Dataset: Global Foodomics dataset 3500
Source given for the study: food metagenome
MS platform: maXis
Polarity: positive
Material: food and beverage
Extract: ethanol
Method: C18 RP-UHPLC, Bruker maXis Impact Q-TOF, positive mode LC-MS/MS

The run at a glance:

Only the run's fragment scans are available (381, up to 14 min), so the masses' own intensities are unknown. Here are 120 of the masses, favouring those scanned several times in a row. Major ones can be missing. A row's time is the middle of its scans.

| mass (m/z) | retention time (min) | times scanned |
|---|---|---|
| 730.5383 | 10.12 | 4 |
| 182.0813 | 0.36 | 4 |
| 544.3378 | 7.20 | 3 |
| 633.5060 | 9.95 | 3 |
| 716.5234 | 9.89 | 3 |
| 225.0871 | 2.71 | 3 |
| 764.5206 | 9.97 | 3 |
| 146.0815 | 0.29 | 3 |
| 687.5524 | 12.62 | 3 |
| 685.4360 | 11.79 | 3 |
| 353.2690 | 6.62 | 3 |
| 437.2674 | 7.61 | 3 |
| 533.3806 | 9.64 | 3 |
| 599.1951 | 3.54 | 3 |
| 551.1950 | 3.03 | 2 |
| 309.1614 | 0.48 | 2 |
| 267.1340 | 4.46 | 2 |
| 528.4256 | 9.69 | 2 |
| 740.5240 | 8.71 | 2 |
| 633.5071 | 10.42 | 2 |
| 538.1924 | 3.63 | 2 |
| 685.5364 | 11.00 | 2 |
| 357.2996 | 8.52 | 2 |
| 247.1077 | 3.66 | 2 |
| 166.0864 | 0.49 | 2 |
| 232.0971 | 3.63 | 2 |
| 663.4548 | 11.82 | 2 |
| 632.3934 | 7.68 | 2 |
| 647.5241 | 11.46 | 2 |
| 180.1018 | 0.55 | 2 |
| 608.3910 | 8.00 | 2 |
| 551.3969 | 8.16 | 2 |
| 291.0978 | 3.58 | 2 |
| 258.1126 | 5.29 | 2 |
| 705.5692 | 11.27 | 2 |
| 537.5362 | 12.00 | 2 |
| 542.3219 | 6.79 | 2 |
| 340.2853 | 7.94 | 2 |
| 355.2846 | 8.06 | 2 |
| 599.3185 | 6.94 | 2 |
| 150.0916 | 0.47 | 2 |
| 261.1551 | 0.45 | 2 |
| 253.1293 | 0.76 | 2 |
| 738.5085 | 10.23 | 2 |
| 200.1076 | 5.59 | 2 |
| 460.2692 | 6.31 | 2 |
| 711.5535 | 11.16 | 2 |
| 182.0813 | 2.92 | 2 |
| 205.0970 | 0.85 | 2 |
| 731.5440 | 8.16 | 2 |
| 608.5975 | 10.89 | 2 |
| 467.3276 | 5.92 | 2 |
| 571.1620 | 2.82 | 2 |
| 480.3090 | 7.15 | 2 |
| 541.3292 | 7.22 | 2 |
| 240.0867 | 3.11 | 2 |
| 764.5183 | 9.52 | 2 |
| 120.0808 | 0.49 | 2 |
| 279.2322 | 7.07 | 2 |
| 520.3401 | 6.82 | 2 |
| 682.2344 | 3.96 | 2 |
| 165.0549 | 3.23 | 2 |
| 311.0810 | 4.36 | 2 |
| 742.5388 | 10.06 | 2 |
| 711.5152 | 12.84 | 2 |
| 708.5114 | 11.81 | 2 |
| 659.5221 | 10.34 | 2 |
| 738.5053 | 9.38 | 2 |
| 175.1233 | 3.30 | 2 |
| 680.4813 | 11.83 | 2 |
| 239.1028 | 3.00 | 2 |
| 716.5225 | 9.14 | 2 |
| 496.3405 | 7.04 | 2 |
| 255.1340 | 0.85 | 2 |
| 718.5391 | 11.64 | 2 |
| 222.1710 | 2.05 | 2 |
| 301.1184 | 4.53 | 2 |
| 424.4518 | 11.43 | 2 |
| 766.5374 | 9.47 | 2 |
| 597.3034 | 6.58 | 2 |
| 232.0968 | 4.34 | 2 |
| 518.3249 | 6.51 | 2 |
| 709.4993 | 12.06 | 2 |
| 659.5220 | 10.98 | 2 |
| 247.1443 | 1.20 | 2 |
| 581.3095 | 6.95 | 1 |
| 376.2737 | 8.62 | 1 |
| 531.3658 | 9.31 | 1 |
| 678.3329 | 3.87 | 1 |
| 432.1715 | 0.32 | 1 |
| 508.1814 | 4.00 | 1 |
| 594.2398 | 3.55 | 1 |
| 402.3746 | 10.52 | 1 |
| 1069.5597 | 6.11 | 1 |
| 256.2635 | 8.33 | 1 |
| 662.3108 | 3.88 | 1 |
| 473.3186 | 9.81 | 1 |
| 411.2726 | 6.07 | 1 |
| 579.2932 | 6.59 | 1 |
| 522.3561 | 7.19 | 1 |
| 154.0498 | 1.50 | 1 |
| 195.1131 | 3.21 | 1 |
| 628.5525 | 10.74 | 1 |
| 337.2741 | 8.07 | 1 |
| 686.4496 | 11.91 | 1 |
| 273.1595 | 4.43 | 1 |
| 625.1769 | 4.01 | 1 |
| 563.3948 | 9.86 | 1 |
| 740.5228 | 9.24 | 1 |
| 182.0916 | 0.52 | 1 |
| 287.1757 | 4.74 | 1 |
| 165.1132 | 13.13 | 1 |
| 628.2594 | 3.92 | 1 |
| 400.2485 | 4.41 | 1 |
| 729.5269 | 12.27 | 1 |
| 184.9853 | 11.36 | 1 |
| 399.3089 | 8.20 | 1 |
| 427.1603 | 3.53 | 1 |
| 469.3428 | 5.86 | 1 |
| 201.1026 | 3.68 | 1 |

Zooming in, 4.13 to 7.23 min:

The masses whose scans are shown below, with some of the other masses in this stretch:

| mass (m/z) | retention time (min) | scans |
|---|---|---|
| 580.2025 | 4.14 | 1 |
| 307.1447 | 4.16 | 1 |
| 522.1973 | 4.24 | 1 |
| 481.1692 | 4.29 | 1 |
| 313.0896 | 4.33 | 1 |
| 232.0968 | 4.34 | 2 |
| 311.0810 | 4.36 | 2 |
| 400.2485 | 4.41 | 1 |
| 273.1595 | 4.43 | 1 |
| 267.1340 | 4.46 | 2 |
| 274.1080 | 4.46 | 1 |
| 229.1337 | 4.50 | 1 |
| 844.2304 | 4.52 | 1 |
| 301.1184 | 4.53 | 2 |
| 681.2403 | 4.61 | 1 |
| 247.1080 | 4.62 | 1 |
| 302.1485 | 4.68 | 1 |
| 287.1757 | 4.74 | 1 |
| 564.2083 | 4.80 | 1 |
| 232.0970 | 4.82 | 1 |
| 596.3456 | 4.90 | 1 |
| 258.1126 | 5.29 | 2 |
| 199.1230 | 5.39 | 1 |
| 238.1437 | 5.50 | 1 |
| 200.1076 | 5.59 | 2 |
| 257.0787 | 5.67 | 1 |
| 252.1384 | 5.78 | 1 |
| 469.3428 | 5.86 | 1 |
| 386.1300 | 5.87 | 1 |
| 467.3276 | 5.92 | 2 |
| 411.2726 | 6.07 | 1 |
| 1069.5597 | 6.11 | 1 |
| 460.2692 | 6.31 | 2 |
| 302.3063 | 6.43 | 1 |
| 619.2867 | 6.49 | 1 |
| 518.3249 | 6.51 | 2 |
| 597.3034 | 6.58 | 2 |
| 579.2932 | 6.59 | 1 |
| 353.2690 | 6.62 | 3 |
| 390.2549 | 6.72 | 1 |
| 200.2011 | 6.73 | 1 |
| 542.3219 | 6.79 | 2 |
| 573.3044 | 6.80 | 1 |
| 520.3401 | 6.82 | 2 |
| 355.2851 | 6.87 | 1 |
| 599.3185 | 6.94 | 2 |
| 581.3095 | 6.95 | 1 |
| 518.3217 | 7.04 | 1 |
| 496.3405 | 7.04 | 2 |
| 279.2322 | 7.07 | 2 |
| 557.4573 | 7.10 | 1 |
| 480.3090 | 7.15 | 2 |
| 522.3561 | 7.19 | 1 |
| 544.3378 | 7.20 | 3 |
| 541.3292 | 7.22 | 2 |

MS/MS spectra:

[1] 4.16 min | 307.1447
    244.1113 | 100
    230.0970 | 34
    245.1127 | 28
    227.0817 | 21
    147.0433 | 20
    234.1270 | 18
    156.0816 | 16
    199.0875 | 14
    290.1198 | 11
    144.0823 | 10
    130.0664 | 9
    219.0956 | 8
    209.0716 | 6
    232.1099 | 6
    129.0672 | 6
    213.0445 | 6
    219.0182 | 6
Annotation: Best ion formula, uncertain: C19H19N2O2+.

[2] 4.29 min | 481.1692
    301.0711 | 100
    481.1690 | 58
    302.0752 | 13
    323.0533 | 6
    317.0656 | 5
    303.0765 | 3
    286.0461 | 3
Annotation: Best ion formula, uncertain: C21H30NaO11+. Another ion of the same compound would help confirm this.

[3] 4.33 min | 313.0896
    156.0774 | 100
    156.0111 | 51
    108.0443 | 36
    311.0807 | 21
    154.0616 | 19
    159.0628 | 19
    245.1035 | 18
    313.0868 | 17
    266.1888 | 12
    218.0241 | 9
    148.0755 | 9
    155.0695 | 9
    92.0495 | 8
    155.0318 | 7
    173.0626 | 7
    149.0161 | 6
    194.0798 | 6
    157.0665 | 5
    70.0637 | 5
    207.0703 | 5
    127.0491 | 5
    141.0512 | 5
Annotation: Fragments with one fitting formula: 156.0774 C6H10N3O2+, 154.0616 C6H8N3O2+, 108.0443 C6H6NO+, 92.0495 C6H6N+.

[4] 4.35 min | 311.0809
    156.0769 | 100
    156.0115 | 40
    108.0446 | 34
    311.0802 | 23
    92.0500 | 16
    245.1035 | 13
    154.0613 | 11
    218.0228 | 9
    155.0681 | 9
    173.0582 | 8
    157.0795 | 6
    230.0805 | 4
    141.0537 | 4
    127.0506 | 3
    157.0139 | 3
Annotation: Likely Sulfadimethoxine, COc1cc(NS(=O)(=O)c2ccc(N)cc2)nc(OC)n1 (C12H14N4O4S, [M+H]+). Estimated probability 0.79. Class: Benzene and substituted derivatives.
Candidates for C12H14N4O4S [M+H]+, with the chance of each:
- 79% Sulfadimethoxine, COc1cc(NS(=O)(=O)c2ccc(N)cc2)nc(OC)n1
- 9% sulphamoprine, COc1cc(OC)nc(NS(=O)(=O)c2ccc(N)cc2)n1
- 5% Sulfadoxine, COc1ncnc(NS(=O)(=O)c2ccc(N)cc2)c1OC
- 7% other
Assigned peaks:
- 92.0500 C6H6N+ from *c1ccc(N)cc1
- 108.0446 C6H6NO+
- 154.0613 C6H8N3O2+ from *Nc1cc(OC)nc(OC)n1
- 156.0115 C6H6NO2S+ from *S(=O)(=O)c1ccc(N)cc1
- 156.0769 C6H10N3O2+ from *Nc1cc(OC)nc(OC)n1
- 218.0228 C6H8N3O4S+ from *S(=O)(=O)Nc1cc(OC)nc(OC)n1
- 245.1035 C12H13N4O2+
- 311.0802 C12H15N4O4S+ precursor

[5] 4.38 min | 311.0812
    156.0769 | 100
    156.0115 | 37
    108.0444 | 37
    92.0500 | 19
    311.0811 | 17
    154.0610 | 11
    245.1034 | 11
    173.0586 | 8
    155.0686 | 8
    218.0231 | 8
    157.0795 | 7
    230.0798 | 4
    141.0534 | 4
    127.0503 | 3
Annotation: Likely Sulfadimethoxine, COc1cc(NS(=O)(=O)c2ccc(N)cc2)nc(OC)n1 (C12H14N4O4S, [M+H]+). Estimated probability 0.79. Class: Benzene and substituted derivatives.
Candidates for C12H14N4O4S [M+H]+, with the chance of each:
- 79% Sulfadimethoxine, COc1cc(NS(=O)(=O)c2ccc(N)cc2)nc(OC)n1
- 9% sulphamoprine, COc1cc(OC)nc(NS(=O)(=O)c2ccc(N)cc2)n1
- 5% Sulfadoxine, COc1ncnc(NS(=O)(=O)c2ccc(N)cc2)c1OC
- 7% other
Assigned peaks:
- 92.0500 C6H6N+ from *c1ccc(N)cc1
- 108.0444 C6H6NO+
- 154.0610 C6H8N3O2+ from *Nc1cc(OC)nc(OC)n1
- 156.0115 C6H6NO2S+ from *S(=O)(=O)c1ccc(N)cc1
- 156.0769 C6H10N3O2+ from *Nc1cc(OC)nc(OC)n1
- 218.0231 C6H8N3O4S+ from *S(=O)(=O)Nc1cc(OC)nc(OC)n1
- 245.1034 C12H13N4O2+
- 311.0811 C12H15N4O4S+ precursor

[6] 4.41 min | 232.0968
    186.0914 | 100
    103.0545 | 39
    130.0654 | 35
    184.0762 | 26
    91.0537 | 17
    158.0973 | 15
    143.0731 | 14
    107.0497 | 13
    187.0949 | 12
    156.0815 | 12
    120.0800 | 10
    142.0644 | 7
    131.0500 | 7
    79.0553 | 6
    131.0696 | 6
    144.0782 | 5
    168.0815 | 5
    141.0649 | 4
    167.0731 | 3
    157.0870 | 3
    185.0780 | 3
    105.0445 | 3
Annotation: Ion formula C13H14NO3+; adduct and structure open. Estimated probability 1.00. Class: Carboxylic acids and derivatives.
Assigned peaks:
- 79.0553 C6H7+
- 91.0537 C7H7+
- 103.0545 C8H7+
- 107.0497 C7H7O+
- 130.0654 C9H8N+
- 131.0500 C9H7O+
- 142.0644 C10H8N+
- 143.0731 C10H9N+•
- 156.0815 C11H10N+
- 158.0973 C11H12N+
- 168.0815 C12H10N+
- 184.0762 C12H10NO+
- 186.0914 C12H12NO+

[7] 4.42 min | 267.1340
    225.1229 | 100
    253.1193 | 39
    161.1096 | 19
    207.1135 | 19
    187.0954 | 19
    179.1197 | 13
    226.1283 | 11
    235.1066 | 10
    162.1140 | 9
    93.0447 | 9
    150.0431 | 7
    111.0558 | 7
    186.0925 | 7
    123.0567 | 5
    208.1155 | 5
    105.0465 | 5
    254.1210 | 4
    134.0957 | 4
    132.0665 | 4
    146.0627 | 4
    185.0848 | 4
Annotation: Best ion formula, uncertain: C13H19N2O4+. The call may need more than this one scan. Estimated probability 0.79.
Candidates for C13H18N2O4 [M+H]+, with the chance of each:
- 14% COC(=O)c1cc(NC(CC(C)C)C(=O)O)ccn1
- 12% COC(=O)c1ccc(NC(CC(C)C)C(=O)O)cn1 (in silico)
- 74% other
Assigned peaks:
- 93.0447 C5H5N2+
- 111.0558 C5H7N2O+
- 134.0957 C9H12N+
- 186.0925 C12H12NO+
- 207.1135 C11H15N2O2+
- 225.1229 C11H17N2O3+
- 253.1193 C12H17N2O4+

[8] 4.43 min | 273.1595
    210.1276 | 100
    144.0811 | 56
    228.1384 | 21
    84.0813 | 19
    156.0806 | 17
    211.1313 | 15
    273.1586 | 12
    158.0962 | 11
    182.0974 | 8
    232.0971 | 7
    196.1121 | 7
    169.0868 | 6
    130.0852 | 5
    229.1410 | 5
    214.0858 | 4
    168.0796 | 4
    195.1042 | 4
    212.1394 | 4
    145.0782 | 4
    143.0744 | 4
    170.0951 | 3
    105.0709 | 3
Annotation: Neutral losses: CH3NO to 228.1384. Fragments with one fitting formula: 158.0962 C11H12N+, 156.0806 C11H10N+, 144.0811 C10H10N+, 84.0813 C5H10N+. Commonly read as 84.0813 (lysine or pipecolate immonium), though other structures fit. Ranked ion formulas (unconfirmed): C16H21N2O2+, score 0.35.

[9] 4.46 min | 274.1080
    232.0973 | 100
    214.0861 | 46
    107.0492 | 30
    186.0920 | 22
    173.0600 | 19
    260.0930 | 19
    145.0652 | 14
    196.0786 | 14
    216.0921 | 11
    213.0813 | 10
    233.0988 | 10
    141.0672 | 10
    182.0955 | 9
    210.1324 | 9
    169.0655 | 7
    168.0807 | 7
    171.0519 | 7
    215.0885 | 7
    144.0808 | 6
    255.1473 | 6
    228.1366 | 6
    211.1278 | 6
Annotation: Best ion formula, uncertain: C15H16NO4+. Estimated probability 0.70.
Assigned peaks:
- 107.0492 C7H7O+
- 144.0808 C10H10N+
- 145.0652 C10H9O+
- 168.0807 C12H10N+
- 169.0655 C12H9O+
- 173.0600 C11H9O2+
- 186.0920 C12H12NO+
- 214.0861 C13H12NO2+
- 232.0973 C13H14NO3+
- 260.0930 C14H14NO4+

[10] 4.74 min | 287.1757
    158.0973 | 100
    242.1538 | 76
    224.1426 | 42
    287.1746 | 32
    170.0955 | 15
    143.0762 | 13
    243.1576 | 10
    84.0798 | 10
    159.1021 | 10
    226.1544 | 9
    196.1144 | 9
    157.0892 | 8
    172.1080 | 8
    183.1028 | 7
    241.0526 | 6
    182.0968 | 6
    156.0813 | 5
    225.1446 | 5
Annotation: Likely formula C17H22N2O2 ([M+H]+, ion C17H23N2O2+). A better scan would help confirm this. Estimated probability 0.92.
Assigned peaks:
- 156.0813 C11H10N+
- 158.0973 C11H12N+
- 182.0968 C13H12N+
- 242.1538 C16H20NO+
- 287.1746 C17H23N2O2+ precursor

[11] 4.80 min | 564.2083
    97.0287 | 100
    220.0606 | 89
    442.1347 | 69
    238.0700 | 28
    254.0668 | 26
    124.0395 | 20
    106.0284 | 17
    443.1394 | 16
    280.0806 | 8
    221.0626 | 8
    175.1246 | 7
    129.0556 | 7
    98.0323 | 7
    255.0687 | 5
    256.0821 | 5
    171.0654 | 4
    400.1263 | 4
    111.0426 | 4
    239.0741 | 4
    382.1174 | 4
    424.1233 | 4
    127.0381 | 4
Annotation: Best ion formula, uncertain: C27H34NO12+. Estimated probability 0.62.
Assigned peaks:
- 97.0287 C5H5O2+
- 106.0284 C6H4NO+
- 124.0395 C6H6NO2+
- 129.0556 C6H9O3+
- 171.0654 C8H11O4+
- 220.0606 C11H10NO4+
- 254.0668 C11H12NO6+
- 256.0821 C11H14NO6+
- 442.1347 C19H24NO11+

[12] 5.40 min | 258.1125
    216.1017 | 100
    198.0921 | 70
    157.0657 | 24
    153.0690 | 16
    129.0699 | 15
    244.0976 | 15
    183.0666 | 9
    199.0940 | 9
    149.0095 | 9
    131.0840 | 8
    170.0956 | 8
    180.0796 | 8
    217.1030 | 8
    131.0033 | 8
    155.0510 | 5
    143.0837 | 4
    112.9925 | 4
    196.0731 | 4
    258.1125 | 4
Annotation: Neutral losses: C2H2O to 216.1017, C2H4O2 to 198.0921, C5H7NO3 to 129.0699. Ranked ion formulas (unconfirmed): C15H16NO3+, score 0.91. If C15H16NO3+: fragment formulas: 244.0976 C14H14NO3+, 216.1017 C13H14NO2+, 198.0921 C13H12NO+, 157.0657 C11H9O+, 129.0699 C10H9+.

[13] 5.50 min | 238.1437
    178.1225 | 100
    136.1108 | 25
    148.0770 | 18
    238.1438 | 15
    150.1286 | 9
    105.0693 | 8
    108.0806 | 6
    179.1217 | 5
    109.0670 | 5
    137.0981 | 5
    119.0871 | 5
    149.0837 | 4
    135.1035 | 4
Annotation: Likely formula C13H19NO3 ([M+H]+, ion C13H20NO3+). Estimated probability 0.86.
Assigned peaks:
- 105.0693 C8H9+
- 108.0806 C7H10N+
- 150.1286 C10H16N+
- 178.1225 C11H16NO+
- 238.1438 C13H20NO3+ precursor

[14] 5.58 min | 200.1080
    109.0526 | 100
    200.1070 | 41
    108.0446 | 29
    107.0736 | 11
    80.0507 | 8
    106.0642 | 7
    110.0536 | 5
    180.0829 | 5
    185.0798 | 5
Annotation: [M+H]+ of C13H13NO; a weak lead is 3-(4-methylanilino)phenol, Cc1ccc(Nc2cccc(O)c2)cc1 or something close to it. Estimated probability 0.51. Class: Benzene and substituted derivatives.
Assigned peaks:
- 107.0736 C7H9N+•
- 108.0446 C6H6NO+
- 109.0526 C6H7NO+•
- 200.1070 C13H14NO+ precursor

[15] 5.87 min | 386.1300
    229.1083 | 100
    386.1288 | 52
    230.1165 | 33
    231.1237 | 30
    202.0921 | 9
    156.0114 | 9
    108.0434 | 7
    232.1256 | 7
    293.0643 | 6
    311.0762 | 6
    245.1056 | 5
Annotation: Likely formula C18H19N5O3S ([M+H]+, ion C18H20N5O3S+). Estimated probability 0.98. Class: Benzene and substituted derivatives.
Candidates for C18H19N5O3S [M+H]+, with the chance of each:
- 11% Nc1ccc(S(=O)(=O)Nc2nc3ccccc3nc2N2CCOCC2)cc1
- 89% other
Assigned peaks:
- 156.0114 C6H6NO2S+
- 229.1083 C12H13N4O+
- 230.1165 C12H14N4O+•
- 231.1237 C12H15N4O+
- 386.1288 C18H20N5O3S+ precursor

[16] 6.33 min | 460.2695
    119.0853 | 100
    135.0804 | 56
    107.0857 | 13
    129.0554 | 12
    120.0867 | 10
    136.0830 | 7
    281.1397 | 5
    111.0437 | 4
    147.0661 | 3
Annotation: Fragments with one fitting formula: 135.0804 C9H11O+, 129.0554 C6H9O3+, 119.0853 C9H11+, 107.0857 C8H11+.

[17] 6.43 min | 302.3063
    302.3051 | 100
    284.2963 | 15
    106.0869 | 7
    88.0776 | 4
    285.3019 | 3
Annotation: Ion formula C18H40NO2+; adduct and structure open. Estimated probability 1.00.
Assigned peaks:
- 284.2963 C18H38NO+
- 302.3051 C18H40NO2+ precursor

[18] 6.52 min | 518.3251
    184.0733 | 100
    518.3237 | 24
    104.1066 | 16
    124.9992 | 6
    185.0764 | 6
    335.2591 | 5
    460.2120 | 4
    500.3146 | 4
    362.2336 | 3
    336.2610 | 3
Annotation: Lipid: LPC 18:3 (C26H48NO7P, [M+H]+).
Assigned peaks:
- 104.1066 C5H14NO+
- 124.9992 C2H6O4P+
- 184.0733 C5H15NO4P+
- 335.2591 C21H35O3+
- 500.3146 C26H47NO6P+
- 518.3237 C26H49NO7P+ precursor

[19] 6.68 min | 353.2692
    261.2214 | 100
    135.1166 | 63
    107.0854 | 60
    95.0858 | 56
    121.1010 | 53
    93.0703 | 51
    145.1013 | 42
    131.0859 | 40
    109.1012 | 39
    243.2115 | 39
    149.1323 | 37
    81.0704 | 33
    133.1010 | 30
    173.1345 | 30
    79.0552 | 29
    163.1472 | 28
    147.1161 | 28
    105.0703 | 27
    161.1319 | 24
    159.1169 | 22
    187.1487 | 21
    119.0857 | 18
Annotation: Lipid MG 18:3 (C21H36O4, [M+H]+); chains and positions are not fixed. Estimated probability 0.92.
Assigned peaks:
- 79.0552 C6H7+
- 81.0704 C6H9+
- 93.0703 C7H9+
- 95.0858 C7H11+
- 105.0703 C8H9+
- 107.0854 C8H11+
- 109.1012 C8H13+
- 119.0857 C9H11+
- 121.1010 C9H13+
- 131.0859 C10H11+
- 133.1010 C10H13+
- 135.1166 C10H15+
- 145.1013 C11H13+
- 149.1323 C11H17+
- 159.1169 C12H15+
- 161.1319 C12H17+
- 187.1487 C14H19+
- 243.2115 C18H27+
- 261.2214 C18H29O+

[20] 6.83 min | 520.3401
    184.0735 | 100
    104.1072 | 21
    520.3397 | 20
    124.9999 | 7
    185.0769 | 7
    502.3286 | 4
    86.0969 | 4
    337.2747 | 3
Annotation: [M+H]+ of LPC 18:2, C26H50NO7P (rule-based lipid annotation).
Assigned peaks:
- 104.1072 C5H14NO+
- 124.9999 C2H6O4P+
- 184.0735 C5H15NO4P+
- 502.3286 C26H49NO6P+
- 520.3397 C26H51NO7P+ precursor

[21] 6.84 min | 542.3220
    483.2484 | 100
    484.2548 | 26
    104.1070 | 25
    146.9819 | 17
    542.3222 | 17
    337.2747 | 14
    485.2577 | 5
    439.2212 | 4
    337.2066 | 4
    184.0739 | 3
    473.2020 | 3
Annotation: Elutes with scan 20, and the two masses fit one molecule, C26H50NO7P, as [M+H]+ there and [M+Na]+ here. So this ion is probably C26H50NNaO7P+.
Assigned peaks:
- 104.1070 C5H14NO+
- 146.9819 C2H5NaO4P+
- 337.2747 C21H37O3+
- 439.2212 C21H37NaO6P+
- 483.2484 C23H41NaO7P+
- 542.3222 C26H50NNaO7P+ precursor

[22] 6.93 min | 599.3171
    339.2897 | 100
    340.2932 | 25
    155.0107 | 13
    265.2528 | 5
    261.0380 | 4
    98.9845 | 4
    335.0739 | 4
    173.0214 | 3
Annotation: Likely formula C27H51O12P ([M+H]+, ion C27H52O12P+). Estimated probability 0.99. Class: Glycerophospholipids.
Assigned peaks:
- 155.0107 C3H8O5P+
- 265.2528 C18H33O+
- 339.2897 C21H39O3+

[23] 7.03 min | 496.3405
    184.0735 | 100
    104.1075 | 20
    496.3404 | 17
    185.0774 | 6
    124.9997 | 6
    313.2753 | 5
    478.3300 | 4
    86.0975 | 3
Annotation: Level 3: LPC 16:0 | C24H50NO7P | [M+H]+.
Assigned peaks:
- 104.1075 C5H14NO+
- 124.9997 C2H6O4P+
- 184.0735 C5H15NO4P+
- 313.2753 C19H37O3+
- 478.3300 C24H49NO6P+
- 496.3404 C24H51NO7P+ precursor

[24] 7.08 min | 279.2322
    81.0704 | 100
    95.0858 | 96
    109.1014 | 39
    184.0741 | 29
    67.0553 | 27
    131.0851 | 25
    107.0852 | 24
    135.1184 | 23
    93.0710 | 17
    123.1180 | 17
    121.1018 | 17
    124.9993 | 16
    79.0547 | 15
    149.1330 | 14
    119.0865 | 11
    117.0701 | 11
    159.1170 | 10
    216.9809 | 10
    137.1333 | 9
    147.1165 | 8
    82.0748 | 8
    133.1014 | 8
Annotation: Ion formula C18H31O2+; adduct and structure open. Estimated probability 1.00. Class: Fatty Acyls.
Assigned peaks:
- 67.0553 C5H7+
- 79.0547 C6H7+
- 81.0704 C6H9+
- 93.0710 C7H9+
- 95.0858 C7H11+
- 107.0852 C8H11+
- 109.1014 C8H13+
- 117.0701 C9H9+
- 119.0865 C9H11+
- 121.1018 C9H13+
- 131.0851 C10H11+
- 133.1014 C10H13+
- 137.1333 C10H17+
- 147.1165 C11H15+
- 149.1330 C11H17+

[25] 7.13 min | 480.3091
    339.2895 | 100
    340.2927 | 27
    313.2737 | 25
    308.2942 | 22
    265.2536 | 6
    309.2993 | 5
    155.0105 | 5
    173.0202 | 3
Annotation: [M+H]+ of LPE 18:1, C23H46NO7P (rule-based lipid annotation).
Assigned peaks:
- 155.0105 C3H8O5P+
- 265.2536 C18H33O+
- 308.2942 C20H38NO+
- 313.2737 C19H37O3+
- 339.2895 C21H39O3+

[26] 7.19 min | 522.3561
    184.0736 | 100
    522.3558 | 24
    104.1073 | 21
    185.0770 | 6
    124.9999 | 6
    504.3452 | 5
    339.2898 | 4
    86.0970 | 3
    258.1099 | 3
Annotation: lysophosphatidylcholine; LPC 18:1; C26H52NO7P; [M+H]+.
Assigned peaks:
- 104.1073 C5H14NO+
- 124.9999 C2H6O4P+
- 184.0736 C5H15NO4P+
- 339.2898 C21H39O3+
- 504.3452 C26H51NO6P+
- 522.3558 C26H53NO7P+ precursor

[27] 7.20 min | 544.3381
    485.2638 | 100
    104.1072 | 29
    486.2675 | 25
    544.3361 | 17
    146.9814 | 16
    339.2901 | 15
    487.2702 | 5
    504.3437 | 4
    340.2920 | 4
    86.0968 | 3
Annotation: Elutes with scan 26, and together they fit one molecule, C26H52NO7P, as [M+H]+ there and [M+Na]+ here. Tentative: LPC 18:1 (C26H52NO7P, [M+Na]+). Class: lysophosphatidylcholine.
Assigned peaks:
- 86.0968 C5H12N+
- 104.1072 C5H14NO+
- 146.9814 C2H5NaO4P+
- 339.2901 C21H39O3+
- 485.2638 C23H43NaO7P+
- 544.3361 C26H52NNaO7P+ precursor

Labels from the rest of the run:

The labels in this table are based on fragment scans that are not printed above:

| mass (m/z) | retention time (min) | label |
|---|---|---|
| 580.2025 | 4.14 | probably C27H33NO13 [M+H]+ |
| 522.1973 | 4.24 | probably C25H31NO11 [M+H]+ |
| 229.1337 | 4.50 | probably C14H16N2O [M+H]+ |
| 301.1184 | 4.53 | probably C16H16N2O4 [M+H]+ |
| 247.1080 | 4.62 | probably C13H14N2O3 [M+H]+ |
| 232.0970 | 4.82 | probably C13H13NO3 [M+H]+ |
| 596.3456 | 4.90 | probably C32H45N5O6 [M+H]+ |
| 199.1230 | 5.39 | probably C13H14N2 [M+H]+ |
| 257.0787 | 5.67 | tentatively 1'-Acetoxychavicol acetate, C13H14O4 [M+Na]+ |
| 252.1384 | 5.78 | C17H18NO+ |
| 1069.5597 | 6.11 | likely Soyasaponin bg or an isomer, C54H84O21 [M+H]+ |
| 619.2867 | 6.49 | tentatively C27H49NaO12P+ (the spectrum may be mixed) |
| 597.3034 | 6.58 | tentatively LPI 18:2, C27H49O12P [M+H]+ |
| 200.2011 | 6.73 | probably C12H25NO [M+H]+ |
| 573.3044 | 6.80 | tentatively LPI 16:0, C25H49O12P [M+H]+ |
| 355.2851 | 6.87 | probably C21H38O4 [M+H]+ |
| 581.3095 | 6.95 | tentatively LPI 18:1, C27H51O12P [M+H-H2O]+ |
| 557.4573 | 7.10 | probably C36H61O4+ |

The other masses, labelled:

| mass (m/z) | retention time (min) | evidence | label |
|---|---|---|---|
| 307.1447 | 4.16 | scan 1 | tentatively C19H19N2O2+ |
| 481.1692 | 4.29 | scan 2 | tentatively C21H30NaO11+ |
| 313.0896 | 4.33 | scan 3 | no label |
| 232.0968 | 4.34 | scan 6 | C13H14NO3+ |
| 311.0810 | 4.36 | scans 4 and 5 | likely Sulfadimethoxine, C12H14N4O4S [M+H]+, often an added standard |
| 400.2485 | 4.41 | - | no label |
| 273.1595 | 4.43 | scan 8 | no label |
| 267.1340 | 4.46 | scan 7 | tentatively C13H19N2O4+ |
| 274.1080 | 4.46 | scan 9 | tentatively C15H16NO4+ |
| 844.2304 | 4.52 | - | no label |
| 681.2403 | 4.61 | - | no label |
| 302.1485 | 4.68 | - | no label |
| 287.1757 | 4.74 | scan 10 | probably C17H22N2O2 [M+H]+ |
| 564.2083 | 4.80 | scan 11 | tentatively C27H34NO12+ |
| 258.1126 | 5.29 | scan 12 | no label |
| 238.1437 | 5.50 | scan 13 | probably C13H19NO3 [M+H]+ |
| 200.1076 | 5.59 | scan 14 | tentatively 3-(4-methylanilino)phenol or an isomer, C13H13NO [M+H]+ |
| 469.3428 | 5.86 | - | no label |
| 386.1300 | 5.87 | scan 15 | probably C18H19N5O3S [M+H]+ |
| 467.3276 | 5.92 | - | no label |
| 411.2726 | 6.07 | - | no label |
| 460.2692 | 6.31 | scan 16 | no label |
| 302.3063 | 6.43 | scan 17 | C18H40NO2+ |
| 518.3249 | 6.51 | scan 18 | LPC 18:3, C26H48NO7P [M+H]+ |
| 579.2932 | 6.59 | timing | probably [M+H-H2O]+ of the molecule that gives 597.3034 (tentatively LPI 18:2) |
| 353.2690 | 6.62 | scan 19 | MG 18:3, C21H36O4 [M+H]+ |
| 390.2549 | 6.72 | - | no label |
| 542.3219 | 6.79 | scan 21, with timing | probably [M+Na]+ of the molecule that gives 520.3401 (LPC 18:2) |
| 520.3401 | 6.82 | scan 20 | LPC 18:2, C26H50NO7P [M+H]+ |
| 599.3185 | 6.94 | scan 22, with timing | probably [M+H]+ of the molecule that gives 581.3095 (tentatively LPI 18:1) |
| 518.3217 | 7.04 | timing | probably [M+Na]+ of the molecule that gives 496.3405 (LPC 16:0) |
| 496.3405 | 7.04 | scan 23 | LPC 16:0, C24H50NO7P [M+H]+ |
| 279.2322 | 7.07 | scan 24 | C18H31O2+ |
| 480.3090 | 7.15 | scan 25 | LPE 18:1, C23H46NO7P [M+H]+ |
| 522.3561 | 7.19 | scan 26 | LPC 18:1, C26H52NO7P [M+H]+ |
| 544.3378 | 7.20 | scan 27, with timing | probably [M+Na]+ of the molecule that gives 522.3561 (LPC 18:1) |
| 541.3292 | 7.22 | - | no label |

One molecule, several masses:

- At 6.58 min, 2 masses probably come from one molecule, tentatively LPI 18:2 (C27H49O12P): 597.3034 [M+H]+ and 579.2932 [M+H-H2O]+.
- At 6.82 min, 2 masses probably come from one molecule, LPC 18:2 (C26H50NO7P): 520.3401 [M+H]+ and 542.3219 [M+Na]+.
- At 6.95 min, 2 masses probably come from one molecule, tentatively LPI 18:1 (C27H51O12P): 581.3095 [M+H-H2O]+ and 599.3185 [M+H]+.
- At 7.04 min, 2 masses probably come from one molecule, LPC 16:0 (C24H50NO7P): 496.3405 [M+H]+ and 518.3217 [M+Na]+.
- At 7.19 min, 2 masses probably come from one molecule, LPC 18:1 (C26H52NO7P): 522.3561 [M+H]+ and 544.3378 [M+Na]+.